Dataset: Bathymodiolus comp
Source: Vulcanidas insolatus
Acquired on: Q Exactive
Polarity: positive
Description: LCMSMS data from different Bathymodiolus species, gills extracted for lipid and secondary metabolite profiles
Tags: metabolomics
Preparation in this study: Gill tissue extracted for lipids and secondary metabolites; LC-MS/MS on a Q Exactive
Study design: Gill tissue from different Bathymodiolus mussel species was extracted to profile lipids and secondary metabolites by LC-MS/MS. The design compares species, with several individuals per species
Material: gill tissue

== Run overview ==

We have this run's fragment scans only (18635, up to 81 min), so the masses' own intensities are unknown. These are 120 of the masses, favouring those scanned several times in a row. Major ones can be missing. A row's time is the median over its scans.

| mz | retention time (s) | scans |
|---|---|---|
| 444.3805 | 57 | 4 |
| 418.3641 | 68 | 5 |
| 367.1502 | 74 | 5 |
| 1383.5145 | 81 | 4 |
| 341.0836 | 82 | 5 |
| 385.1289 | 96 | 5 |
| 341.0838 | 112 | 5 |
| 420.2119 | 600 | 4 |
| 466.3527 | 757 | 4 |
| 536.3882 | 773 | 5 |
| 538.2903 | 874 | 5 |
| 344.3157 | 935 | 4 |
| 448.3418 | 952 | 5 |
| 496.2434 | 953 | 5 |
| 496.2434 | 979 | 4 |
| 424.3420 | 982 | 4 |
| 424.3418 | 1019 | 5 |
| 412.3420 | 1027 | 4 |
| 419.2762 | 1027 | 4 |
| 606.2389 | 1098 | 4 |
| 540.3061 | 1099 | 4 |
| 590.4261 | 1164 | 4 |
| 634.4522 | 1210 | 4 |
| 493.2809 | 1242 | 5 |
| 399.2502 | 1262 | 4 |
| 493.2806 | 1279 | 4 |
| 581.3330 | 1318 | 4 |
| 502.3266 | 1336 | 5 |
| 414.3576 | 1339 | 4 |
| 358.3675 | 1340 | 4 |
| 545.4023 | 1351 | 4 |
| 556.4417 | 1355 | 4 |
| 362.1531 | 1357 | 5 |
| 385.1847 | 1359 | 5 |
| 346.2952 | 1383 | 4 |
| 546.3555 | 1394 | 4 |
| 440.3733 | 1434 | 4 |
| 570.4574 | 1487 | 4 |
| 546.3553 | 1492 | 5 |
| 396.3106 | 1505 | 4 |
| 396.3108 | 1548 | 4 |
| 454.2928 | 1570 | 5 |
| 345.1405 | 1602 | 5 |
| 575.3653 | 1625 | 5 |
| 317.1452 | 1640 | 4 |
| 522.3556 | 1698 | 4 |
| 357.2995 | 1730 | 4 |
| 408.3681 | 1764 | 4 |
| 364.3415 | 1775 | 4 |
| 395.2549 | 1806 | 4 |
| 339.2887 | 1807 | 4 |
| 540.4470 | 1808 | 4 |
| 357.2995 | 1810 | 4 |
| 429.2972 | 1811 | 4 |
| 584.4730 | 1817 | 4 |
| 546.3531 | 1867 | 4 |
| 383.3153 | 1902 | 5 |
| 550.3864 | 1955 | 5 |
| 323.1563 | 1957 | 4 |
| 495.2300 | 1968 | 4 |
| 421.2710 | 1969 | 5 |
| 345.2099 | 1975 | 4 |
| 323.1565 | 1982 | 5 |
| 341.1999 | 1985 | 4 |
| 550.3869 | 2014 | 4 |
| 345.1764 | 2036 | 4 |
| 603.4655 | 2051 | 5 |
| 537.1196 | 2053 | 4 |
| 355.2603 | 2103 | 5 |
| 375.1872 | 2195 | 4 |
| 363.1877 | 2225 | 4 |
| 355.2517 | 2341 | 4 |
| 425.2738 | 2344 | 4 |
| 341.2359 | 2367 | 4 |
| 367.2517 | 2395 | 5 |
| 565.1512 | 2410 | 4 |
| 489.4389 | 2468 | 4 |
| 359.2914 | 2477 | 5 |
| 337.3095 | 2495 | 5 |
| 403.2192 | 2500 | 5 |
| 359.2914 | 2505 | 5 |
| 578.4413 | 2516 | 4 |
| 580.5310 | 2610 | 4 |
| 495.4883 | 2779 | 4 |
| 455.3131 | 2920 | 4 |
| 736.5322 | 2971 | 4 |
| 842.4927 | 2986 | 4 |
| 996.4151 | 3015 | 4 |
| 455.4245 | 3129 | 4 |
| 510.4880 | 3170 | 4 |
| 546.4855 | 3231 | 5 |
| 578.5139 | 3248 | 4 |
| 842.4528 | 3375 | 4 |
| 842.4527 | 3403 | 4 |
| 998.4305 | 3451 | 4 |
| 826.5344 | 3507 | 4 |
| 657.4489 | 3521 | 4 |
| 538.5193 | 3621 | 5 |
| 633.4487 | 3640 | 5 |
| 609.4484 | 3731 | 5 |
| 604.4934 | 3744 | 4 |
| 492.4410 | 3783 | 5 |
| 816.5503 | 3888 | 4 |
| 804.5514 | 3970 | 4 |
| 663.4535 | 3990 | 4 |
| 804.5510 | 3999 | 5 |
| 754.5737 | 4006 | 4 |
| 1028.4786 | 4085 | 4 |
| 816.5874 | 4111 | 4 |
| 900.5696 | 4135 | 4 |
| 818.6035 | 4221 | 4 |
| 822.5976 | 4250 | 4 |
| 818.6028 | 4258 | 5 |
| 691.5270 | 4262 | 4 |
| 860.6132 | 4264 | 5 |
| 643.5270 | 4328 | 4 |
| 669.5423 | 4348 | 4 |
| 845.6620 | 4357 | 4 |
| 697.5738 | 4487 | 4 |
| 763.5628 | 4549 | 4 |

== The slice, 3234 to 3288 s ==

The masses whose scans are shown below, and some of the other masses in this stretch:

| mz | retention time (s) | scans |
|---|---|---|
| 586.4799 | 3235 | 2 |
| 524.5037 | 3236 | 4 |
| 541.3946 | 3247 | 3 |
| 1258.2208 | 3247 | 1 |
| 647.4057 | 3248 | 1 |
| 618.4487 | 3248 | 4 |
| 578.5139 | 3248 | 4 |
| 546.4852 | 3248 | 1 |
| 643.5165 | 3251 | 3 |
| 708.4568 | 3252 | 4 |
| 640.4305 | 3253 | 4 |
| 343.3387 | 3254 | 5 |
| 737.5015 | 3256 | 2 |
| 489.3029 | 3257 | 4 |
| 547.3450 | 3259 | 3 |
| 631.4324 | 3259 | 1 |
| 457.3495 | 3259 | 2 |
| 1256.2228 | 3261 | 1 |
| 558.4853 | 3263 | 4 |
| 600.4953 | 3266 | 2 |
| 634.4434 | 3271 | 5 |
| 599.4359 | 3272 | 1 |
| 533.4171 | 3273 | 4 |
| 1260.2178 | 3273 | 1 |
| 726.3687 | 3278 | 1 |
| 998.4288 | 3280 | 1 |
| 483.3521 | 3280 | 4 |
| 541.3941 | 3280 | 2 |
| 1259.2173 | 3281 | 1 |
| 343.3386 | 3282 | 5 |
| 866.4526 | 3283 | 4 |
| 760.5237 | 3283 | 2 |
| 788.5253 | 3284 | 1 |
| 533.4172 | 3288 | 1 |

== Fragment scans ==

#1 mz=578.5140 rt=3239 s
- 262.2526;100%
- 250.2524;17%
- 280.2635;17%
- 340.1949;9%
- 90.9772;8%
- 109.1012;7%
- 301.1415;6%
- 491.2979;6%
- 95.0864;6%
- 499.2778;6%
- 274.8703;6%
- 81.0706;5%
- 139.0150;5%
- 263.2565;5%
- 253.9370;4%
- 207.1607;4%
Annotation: Composition C36H68NO4+; not identified further.

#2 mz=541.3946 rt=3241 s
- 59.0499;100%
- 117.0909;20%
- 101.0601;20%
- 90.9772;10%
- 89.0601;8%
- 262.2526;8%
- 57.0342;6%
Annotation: Tentatively PPG (9), CC(O)COC(C)COC(C)COC(C)COC(C)COC(C)COC(C)COC(C)COC(C)CO (C27H56O10, [M+H]+). Confidence 0.62. Likely class: Organooxygen compounds.
Fragment ions:
  57.0342: C3H5O+
  59.0499: C3H7O+
  89.0601: C4H9O2+
  101.0601: C5H9O2+
  117.0909: C6H13O2+
Chance of each structure for C27H56O10 [M+H]+:
  PPG (9), CC(O)COC(C)COC(C)COC(C)COC(C)COC(C)COC(C)COC(C)COC(C)CO 62%
  none of these 38%

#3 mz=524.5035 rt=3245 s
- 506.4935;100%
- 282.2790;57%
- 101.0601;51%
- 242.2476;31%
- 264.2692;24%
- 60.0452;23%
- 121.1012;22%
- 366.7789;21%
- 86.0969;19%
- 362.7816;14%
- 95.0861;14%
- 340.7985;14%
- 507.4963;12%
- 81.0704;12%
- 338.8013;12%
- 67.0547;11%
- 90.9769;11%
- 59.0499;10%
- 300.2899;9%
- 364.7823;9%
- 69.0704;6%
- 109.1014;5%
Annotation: Lipid Cer 33:1;O2 (C33H65NO3, [M+H]+); chains and positions are not fixed. Confidence 0.97.
Fragment ions:
  59.0499: C3H7O+
  60.0452: C2H6NO+
  67.0547: C5H7+
  69.0704: C5H9+
  81.0704: C6H9+
  86.0969: C5H12N+
  95.0861: C7H11+
  101.0601: C5H9O2+
  109.1014: C8H13+
  121.1012: C9H13+
  264.2692: C18H34N+
  300.2899: C18H38NO2+
  506.4935: C33H64NO2+ (loss of H2O)

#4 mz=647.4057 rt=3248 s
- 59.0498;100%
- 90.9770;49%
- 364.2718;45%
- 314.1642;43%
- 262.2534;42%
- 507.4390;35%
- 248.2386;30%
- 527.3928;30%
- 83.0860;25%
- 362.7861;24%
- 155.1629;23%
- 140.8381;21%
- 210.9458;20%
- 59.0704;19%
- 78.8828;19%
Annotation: Fragments with one fitting formula: 83.0860 C6H11+, 59.0498 C3H7O+. No confident formula. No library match.

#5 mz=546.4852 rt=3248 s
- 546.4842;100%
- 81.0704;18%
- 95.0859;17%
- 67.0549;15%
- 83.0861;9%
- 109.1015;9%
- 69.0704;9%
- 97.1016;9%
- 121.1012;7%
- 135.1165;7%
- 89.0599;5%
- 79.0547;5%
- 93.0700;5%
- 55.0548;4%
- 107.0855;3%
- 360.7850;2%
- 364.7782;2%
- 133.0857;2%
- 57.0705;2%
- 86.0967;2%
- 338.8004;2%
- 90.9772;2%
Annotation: Tentatively the lipid Cer 33:1;O2 (C33H65NO3, [M+Na]+). Confidence 0.55.
Fragment ions:
  55.0548: C4H7+
  57.0705: C4H9+
  67.0549: C5H7+
  69.0704: C5H9+
  79.0547: C6H7+
  81.0704: C6H9+
  83.0861: C6H11+
  86.0967: C5H12N+
  93.0700: C7H9+
  95.0859: C7H11+
  97.1016: C7H13+
  107.0855: C8H11+
  109.1015: C8H13+
  121.1012: C9H13+
  135.1165: C10H15+
  546.4842: precursor

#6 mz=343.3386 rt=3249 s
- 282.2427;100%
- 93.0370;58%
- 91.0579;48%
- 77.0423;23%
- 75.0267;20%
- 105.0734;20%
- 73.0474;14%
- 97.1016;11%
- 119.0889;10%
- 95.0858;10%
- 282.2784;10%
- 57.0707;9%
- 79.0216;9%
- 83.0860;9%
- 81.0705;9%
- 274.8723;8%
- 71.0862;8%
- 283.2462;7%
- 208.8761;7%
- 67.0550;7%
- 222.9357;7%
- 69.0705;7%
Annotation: Fragments with one fitting formula: 97.1016 C7H13+, 95.0858 C7H11+, 83.0860 C6H11+, 81.0705 C6H9+, 71.0862 C5H11+, 69.0705 C5H9+, 67.0550 C5H7+. No confident formula. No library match.

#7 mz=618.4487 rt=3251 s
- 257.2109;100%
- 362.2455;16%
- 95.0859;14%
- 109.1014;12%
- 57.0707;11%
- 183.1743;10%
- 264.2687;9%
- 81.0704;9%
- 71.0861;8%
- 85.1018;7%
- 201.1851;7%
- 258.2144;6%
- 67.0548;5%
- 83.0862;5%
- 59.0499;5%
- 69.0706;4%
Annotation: Composition C33H65NO7P+; not identified further.

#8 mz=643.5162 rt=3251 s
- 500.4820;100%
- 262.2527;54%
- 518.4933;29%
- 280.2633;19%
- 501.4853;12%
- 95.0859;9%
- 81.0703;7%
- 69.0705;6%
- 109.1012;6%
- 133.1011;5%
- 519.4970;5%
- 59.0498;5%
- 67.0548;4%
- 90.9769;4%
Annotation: Composition C36H72N2O5P+; not identified further.

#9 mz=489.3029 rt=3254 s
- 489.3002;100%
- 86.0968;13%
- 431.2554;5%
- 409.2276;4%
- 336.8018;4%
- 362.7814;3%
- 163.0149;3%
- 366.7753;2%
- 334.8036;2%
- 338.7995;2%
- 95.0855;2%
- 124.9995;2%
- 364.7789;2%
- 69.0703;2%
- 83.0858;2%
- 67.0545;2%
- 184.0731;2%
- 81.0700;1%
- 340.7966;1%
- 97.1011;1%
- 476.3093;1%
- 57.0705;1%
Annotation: Fragments with one fitting formula: 97.1011 C7H13+, 95.0855 C7H11+, 86.0968 C5H12N+, 83.0858 C6H11+, 81.0700 C6H9+, 69.0703 C5H9+, 67.0545 C5H7+, 57.0705 C4H9+. No confident formula. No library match.

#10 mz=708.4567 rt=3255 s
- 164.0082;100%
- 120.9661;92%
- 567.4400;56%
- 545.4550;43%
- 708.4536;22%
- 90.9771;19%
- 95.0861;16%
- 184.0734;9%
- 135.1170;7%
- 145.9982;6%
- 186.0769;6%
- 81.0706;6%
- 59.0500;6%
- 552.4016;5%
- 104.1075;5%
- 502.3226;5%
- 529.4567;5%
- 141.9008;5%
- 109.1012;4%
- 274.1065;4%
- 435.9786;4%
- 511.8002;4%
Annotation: Composition C37H68NNaO8P+; not identified further. Confidence 0.95.
Fragment ions:
  59.0500: C3H7O+
  81.0706: C6H9+
  95.0861: C7H11+
  104.1075: C5H14NO+
  109.1012: C8H13+
  135.1170: C10H15+
  145.9982: C2H6NNaO3P+
  164.0082: C2H8NNaO4P+
  186.0769: C8H12NO4+
  545.4550: C33H62NaO4+ (loss of C4H6NO4P)
  567.4400: C35H60NaO4+ (loss of C2H8NO4P)
  708.4536: precursor

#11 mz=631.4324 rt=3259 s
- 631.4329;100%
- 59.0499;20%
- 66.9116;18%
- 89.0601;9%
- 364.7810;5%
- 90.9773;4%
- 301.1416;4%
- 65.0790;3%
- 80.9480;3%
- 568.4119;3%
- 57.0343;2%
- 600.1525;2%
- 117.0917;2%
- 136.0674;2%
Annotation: Best ion formula, uncertain: C34H64O8P+. Another ion of the same compound would help confirm this. Confidence 0.52.
Fragment ions:
  57.0343: C3H5O+
  59.0499: C3H7O+
  117.0917: C6H13O2+
  301.1416: C11H26O7P+
  631.4329: precursor

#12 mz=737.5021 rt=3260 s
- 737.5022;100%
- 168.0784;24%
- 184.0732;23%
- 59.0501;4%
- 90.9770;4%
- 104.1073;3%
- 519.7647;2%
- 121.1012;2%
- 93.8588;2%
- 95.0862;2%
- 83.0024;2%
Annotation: Fragments with one fitting formula: 121.1012 C9H13+, 104.1073 C5H14NO+, 95.0862 C7H11+. No confident formula. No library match.

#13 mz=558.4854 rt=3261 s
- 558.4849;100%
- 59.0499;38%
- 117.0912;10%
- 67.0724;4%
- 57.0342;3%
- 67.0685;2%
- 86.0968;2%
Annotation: Likely the lipid Cer 34:2;O2 (C34H65NO3, [M+Na]+). Another ion of the same compound would help confirm this. Confidence 0.86.
Fragment ions:
  57.0342: C3H5O+
  59.0499: C3H7O+
  86.0968: C5H12N+
  117.0912: C6H13O2+
  558.4849: precursor

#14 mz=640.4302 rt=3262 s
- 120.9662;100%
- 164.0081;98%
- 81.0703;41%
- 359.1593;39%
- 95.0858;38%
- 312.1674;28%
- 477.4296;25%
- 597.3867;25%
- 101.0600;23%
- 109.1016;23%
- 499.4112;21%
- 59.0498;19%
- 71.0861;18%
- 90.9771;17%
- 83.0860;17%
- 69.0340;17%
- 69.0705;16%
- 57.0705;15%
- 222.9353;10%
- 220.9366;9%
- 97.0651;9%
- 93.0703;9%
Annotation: Composition C33H64NNaO7P+; not identified further. Confidence 0.98. Likely class: Glycerophospholipids.
Fragment ions:
  57.0705: C4H9+
  59.0498: C3H7O+
  69.0340: C4H5O+
  69.0705: C5H9+
  71.0861: C5H11+
  81.0703: C6H9+
  83.0860: C6H11+
  93.0703: C7H9+
  95.0858: C7H11+
  97.0651: C6H9O+
  101.0600: C5H9O2+
  109.1016: C8H13+
  164.0081: C2H8NNaO4P+
  477.4296: C29H58NaO3+ (loss of C4H6NO4P)

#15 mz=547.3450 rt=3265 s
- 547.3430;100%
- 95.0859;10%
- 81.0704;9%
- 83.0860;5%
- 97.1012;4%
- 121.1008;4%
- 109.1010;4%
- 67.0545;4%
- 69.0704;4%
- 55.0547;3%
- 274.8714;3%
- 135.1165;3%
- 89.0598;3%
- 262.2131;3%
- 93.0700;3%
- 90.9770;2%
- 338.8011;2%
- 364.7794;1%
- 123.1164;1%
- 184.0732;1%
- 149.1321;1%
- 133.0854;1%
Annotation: Fragments with one fitting formula: 109.1010 C8H13+, 97.1012 C7H13+, 95.0859 C7H11+, 93.0700 C7H9+, 89.0598 C4H9O2+, 83.0860 C6H11+, 81.0704 C6H9+, 69.0704 C5H9+, 67.0545 C5H7+, 55.0547 C4H7+. Often a marker: 89.0598 (polyethylene glycol unit); isomers are possible. Formula candidates: C26H52NaO10+, score 0.14. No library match.

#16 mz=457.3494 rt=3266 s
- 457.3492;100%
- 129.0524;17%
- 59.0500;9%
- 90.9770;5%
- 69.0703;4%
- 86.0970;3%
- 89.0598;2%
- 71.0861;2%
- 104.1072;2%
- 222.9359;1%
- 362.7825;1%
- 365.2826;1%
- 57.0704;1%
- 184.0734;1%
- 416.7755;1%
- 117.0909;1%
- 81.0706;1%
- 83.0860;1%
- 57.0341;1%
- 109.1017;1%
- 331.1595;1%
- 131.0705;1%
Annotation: Fragments with one fitting formula: 131.0705 C6H11O3+, 109.1017 C8H13+, 104.1072 C5H14NO+, 89.0598 C4H9O2+, 86.0970 C5H12N+, 83.0860 C6H11+, 81.0706 C6H9+, 71.0861 C5H11+, 69.0703 C5H9+, 57.0704 C4H9+, 57.0341 C3H5O+. No confident formula. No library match.

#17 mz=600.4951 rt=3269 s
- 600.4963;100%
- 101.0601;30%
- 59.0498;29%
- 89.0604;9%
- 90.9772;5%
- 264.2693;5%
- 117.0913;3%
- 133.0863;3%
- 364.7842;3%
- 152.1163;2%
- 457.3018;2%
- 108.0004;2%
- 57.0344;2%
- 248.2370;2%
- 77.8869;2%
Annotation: Fragments with one fitting formula: 133.0863 C6H13O3+, 117.0913 C6H13O2+, 101.0601 C5H9O2+, 89.0604 C4H9O2+, 59.0498 C3H7O+. Often a marker: 89.0604 (polyethylene glycol unit); isomers are possible. No confident formula. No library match.

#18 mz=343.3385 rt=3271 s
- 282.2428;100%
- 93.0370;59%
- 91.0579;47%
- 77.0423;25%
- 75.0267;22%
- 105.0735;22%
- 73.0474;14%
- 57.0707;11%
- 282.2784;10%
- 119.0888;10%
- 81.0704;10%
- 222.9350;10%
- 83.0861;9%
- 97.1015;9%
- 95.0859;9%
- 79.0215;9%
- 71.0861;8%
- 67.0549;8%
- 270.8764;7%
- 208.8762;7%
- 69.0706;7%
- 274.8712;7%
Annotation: Fragments with one fitting formula: 97.1015 C7H13+, 95.0859 C7H11+, 83.0861 C6H11+, 81.0704 C6H9+, 71.0861 C5H11+, 69.0706 C5H9+, 67.0549 C5H7+. No confident formula. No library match.

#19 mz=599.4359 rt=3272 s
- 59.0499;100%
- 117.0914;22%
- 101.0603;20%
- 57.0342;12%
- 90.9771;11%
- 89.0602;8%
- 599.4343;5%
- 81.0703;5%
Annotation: Tentatively CC(O)COC(C)COC(C)COC(C)COC(C)COCC(C)OCC(C)OCC(C)OCC(C)OCC(C)O or a related isomer (C30H62O11, [M+H]+). Confidence 0.52.
Fragment ions:
  57.0342: C3H5O+
  59.0499: C3H7O+
  81.0703: C6H9+
  89.0602: C4H9O2+
  101.0603: C5H9O2+
  117.0914: C6H13O2+
  599.4343: precursor

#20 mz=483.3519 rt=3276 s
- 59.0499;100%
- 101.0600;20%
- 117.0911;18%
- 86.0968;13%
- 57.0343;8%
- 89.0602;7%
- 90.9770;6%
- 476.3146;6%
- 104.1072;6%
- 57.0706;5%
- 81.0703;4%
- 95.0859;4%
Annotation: Fragments with one fitting formula: 117.0911 C6H13O2+, 104.1072 C5H14NO+, 101.0600 C5H9O2+, 89.0602 C4H9O2+, 86.0968 C5H12N+. No confident formula. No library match.

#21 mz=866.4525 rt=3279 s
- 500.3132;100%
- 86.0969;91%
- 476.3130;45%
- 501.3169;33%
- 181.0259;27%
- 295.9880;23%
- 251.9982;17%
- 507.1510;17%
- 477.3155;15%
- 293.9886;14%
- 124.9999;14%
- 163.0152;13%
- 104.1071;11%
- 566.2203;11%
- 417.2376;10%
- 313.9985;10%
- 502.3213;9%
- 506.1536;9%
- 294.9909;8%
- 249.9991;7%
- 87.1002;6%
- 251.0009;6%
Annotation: Fragments with one fitting formula: 104.1071 C5H14NO+, 86.0969 C5H12N+. No confident formula. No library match.

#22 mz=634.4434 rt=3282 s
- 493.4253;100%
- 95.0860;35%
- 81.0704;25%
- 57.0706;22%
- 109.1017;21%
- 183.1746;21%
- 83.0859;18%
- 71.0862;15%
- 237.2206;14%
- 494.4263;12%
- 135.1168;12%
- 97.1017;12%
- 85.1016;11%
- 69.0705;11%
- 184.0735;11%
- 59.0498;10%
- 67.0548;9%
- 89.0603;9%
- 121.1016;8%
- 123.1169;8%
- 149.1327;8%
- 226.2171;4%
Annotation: Composition C33H65NO8P+; not identified further. Confidence 1.00.
Fragment ions:
  57.0706: C4H9+
  59.0498: C3H7O+
  67.0548: C5H7+
  69.0705: C5H9+
  71.0862: C5H11+
  81.0704: C6H9+
  83.0859: C6H11+
  85.1016: C6H13+
  95.0860: C7H11+
  97.1017: C7H13+
  109.1017: C8H13+
  121.1016: C9H13+
  123.1169: C9H15+
  135.1168: C10H15+
  149.1327: C11H17+
  183.1746: C12H23O+
  184.0735: C5H15NO4P+
  226.2171: C14H28NO+
  493.4253: C31H57O4+ (loss of C2H8NO4P)

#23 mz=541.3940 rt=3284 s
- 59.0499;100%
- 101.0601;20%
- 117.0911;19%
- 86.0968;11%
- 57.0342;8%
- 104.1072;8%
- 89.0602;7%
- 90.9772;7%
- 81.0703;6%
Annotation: Fragments with one fitting formula: 117.0911 C6H13O2+, 104.1072 C5H14NO+, 101.0601 C5H9O2+, 89.0602 C4H9O2+, 86.0968 C5H12N+, 81.0703 C6H9+, 57.0342 C3H5O+. No confident formula. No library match.

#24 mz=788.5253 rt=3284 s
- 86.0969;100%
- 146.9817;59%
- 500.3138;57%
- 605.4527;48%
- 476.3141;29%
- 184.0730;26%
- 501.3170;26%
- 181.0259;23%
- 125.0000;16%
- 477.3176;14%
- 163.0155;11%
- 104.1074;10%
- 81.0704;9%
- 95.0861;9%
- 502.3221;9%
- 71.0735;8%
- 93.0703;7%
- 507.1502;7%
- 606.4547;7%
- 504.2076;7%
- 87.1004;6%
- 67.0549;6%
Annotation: Fragments with one fitting formula: 104.1074 C5H14NO+, 95.0861 C7H11+, 93.0703 C7H9+, 86.0969 C5H12N+, 81.0704 C6H9+, 67.0549 C5H7+. No confident formula. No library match.

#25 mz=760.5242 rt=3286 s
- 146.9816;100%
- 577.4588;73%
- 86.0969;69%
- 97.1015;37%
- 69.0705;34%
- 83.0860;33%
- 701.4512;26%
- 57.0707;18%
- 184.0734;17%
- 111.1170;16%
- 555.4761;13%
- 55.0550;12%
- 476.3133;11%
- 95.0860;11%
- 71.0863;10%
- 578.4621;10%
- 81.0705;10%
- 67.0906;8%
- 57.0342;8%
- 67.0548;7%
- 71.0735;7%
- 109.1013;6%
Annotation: Ion C42H76NNaO7P+, likely [M+Na]+ of C42H76NO7P; structure open. Confidence 0.83.
Fragment ions:
  55.0550: C4H7+
  57.0342: C3H5O+
  57.0707: C4H9+
  67.0548: C5H7+
  69.0705: C5H9+
  71.0863: C5H11+
  81.0705: C6H9+
  83.0860: C6H11+
  86.0969: C5H12N+
  95.0860: C7H11+
  97.1015: C7H13+
  109.1013: C8H13+
  111.1170: C8H15+
  146.9816: C2H5NaO4P+
  476.3133: C22H48NNaO6P+
  555.4761: C35H64NaO3+

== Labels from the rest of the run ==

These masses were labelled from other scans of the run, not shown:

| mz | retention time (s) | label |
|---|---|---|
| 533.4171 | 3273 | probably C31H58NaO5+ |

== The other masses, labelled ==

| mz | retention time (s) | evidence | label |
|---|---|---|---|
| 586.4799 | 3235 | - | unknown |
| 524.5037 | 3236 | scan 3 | Cer 33:1;O2, C33H65NO3 [M+H]+ |
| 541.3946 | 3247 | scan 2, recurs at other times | tentatively PPG (9), C27H56O10 [M+H]+, usually a lab contaminant (perhaps background, or a peak's tail) |
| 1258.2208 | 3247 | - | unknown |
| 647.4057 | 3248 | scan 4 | unknown |
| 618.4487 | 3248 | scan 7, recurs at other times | probably C33H65NO7P+ (perhaps background, or a peak's tail) |
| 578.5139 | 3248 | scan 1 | probably C36H68NO4+ |
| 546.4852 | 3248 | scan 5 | tentatively Cer 33:1;O2, C33H65NO3 [M+Na]+ |
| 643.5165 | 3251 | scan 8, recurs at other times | probably C36H72N2O5P+ (perhaps background, or a peak's tail) |
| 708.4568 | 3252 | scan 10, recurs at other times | C37H68NNaO8P+ (perhaps background, or a peak's tail) |
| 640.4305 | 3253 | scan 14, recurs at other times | C33H64NNaO7P+ (perhaps background, or a peak's tail) |
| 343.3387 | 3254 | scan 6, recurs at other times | unknown (perhaps background, or a peak's tail) |
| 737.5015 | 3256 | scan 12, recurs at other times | unknown (perhaps background, or a peak's tail) |
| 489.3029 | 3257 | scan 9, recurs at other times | unknown (perhaps background, or a peak's tail) |
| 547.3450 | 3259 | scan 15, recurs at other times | unknown (perhaps background, or a peak's tail) |
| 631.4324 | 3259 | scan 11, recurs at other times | tentatively C34H64O8P+ (perhaps background, or a peak's tail) |
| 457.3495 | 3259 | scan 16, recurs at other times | unknown (perhaps background, or a peak's tail) |
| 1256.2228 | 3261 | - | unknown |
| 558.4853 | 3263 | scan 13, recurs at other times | likely Cer 34:2;O2, C34H65NO3 [M+Na]+ (perhaps background, or a peak's tail) |
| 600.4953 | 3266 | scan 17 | unknown |
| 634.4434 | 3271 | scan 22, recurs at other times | C33H65NO8P+ (perhaps background, or a peak's tail) |
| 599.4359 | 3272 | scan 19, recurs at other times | tentatively CC(O)COC(C)COC(C)COC(C)COC(C)COCC(C)OCC(C)OCC(C)OCC(C)OCC(C)O or an isomer, C30H62O11 [M+H]+, usually a lab contaminant (perhaps background, or a peak's tail) |
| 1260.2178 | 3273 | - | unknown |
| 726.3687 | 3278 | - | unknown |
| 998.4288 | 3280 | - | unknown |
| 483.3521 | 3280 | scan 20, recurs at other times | unknown (perhaps background, or a peak's tail) |
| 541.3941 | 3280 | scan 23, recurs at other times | unknown (perhaps background, or a peak's tail) |
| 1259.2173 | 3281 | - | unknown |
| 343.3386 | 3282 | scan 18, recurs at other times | unknown (perhaps background, or a peak's tail) |
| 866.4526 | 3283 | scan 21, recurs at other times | unknown (perhaps background, or a peak's tail) |
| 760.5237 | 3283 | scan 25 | probably C42H76NO7P [M+Na]+ |
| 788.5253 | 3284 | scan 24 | unknown |
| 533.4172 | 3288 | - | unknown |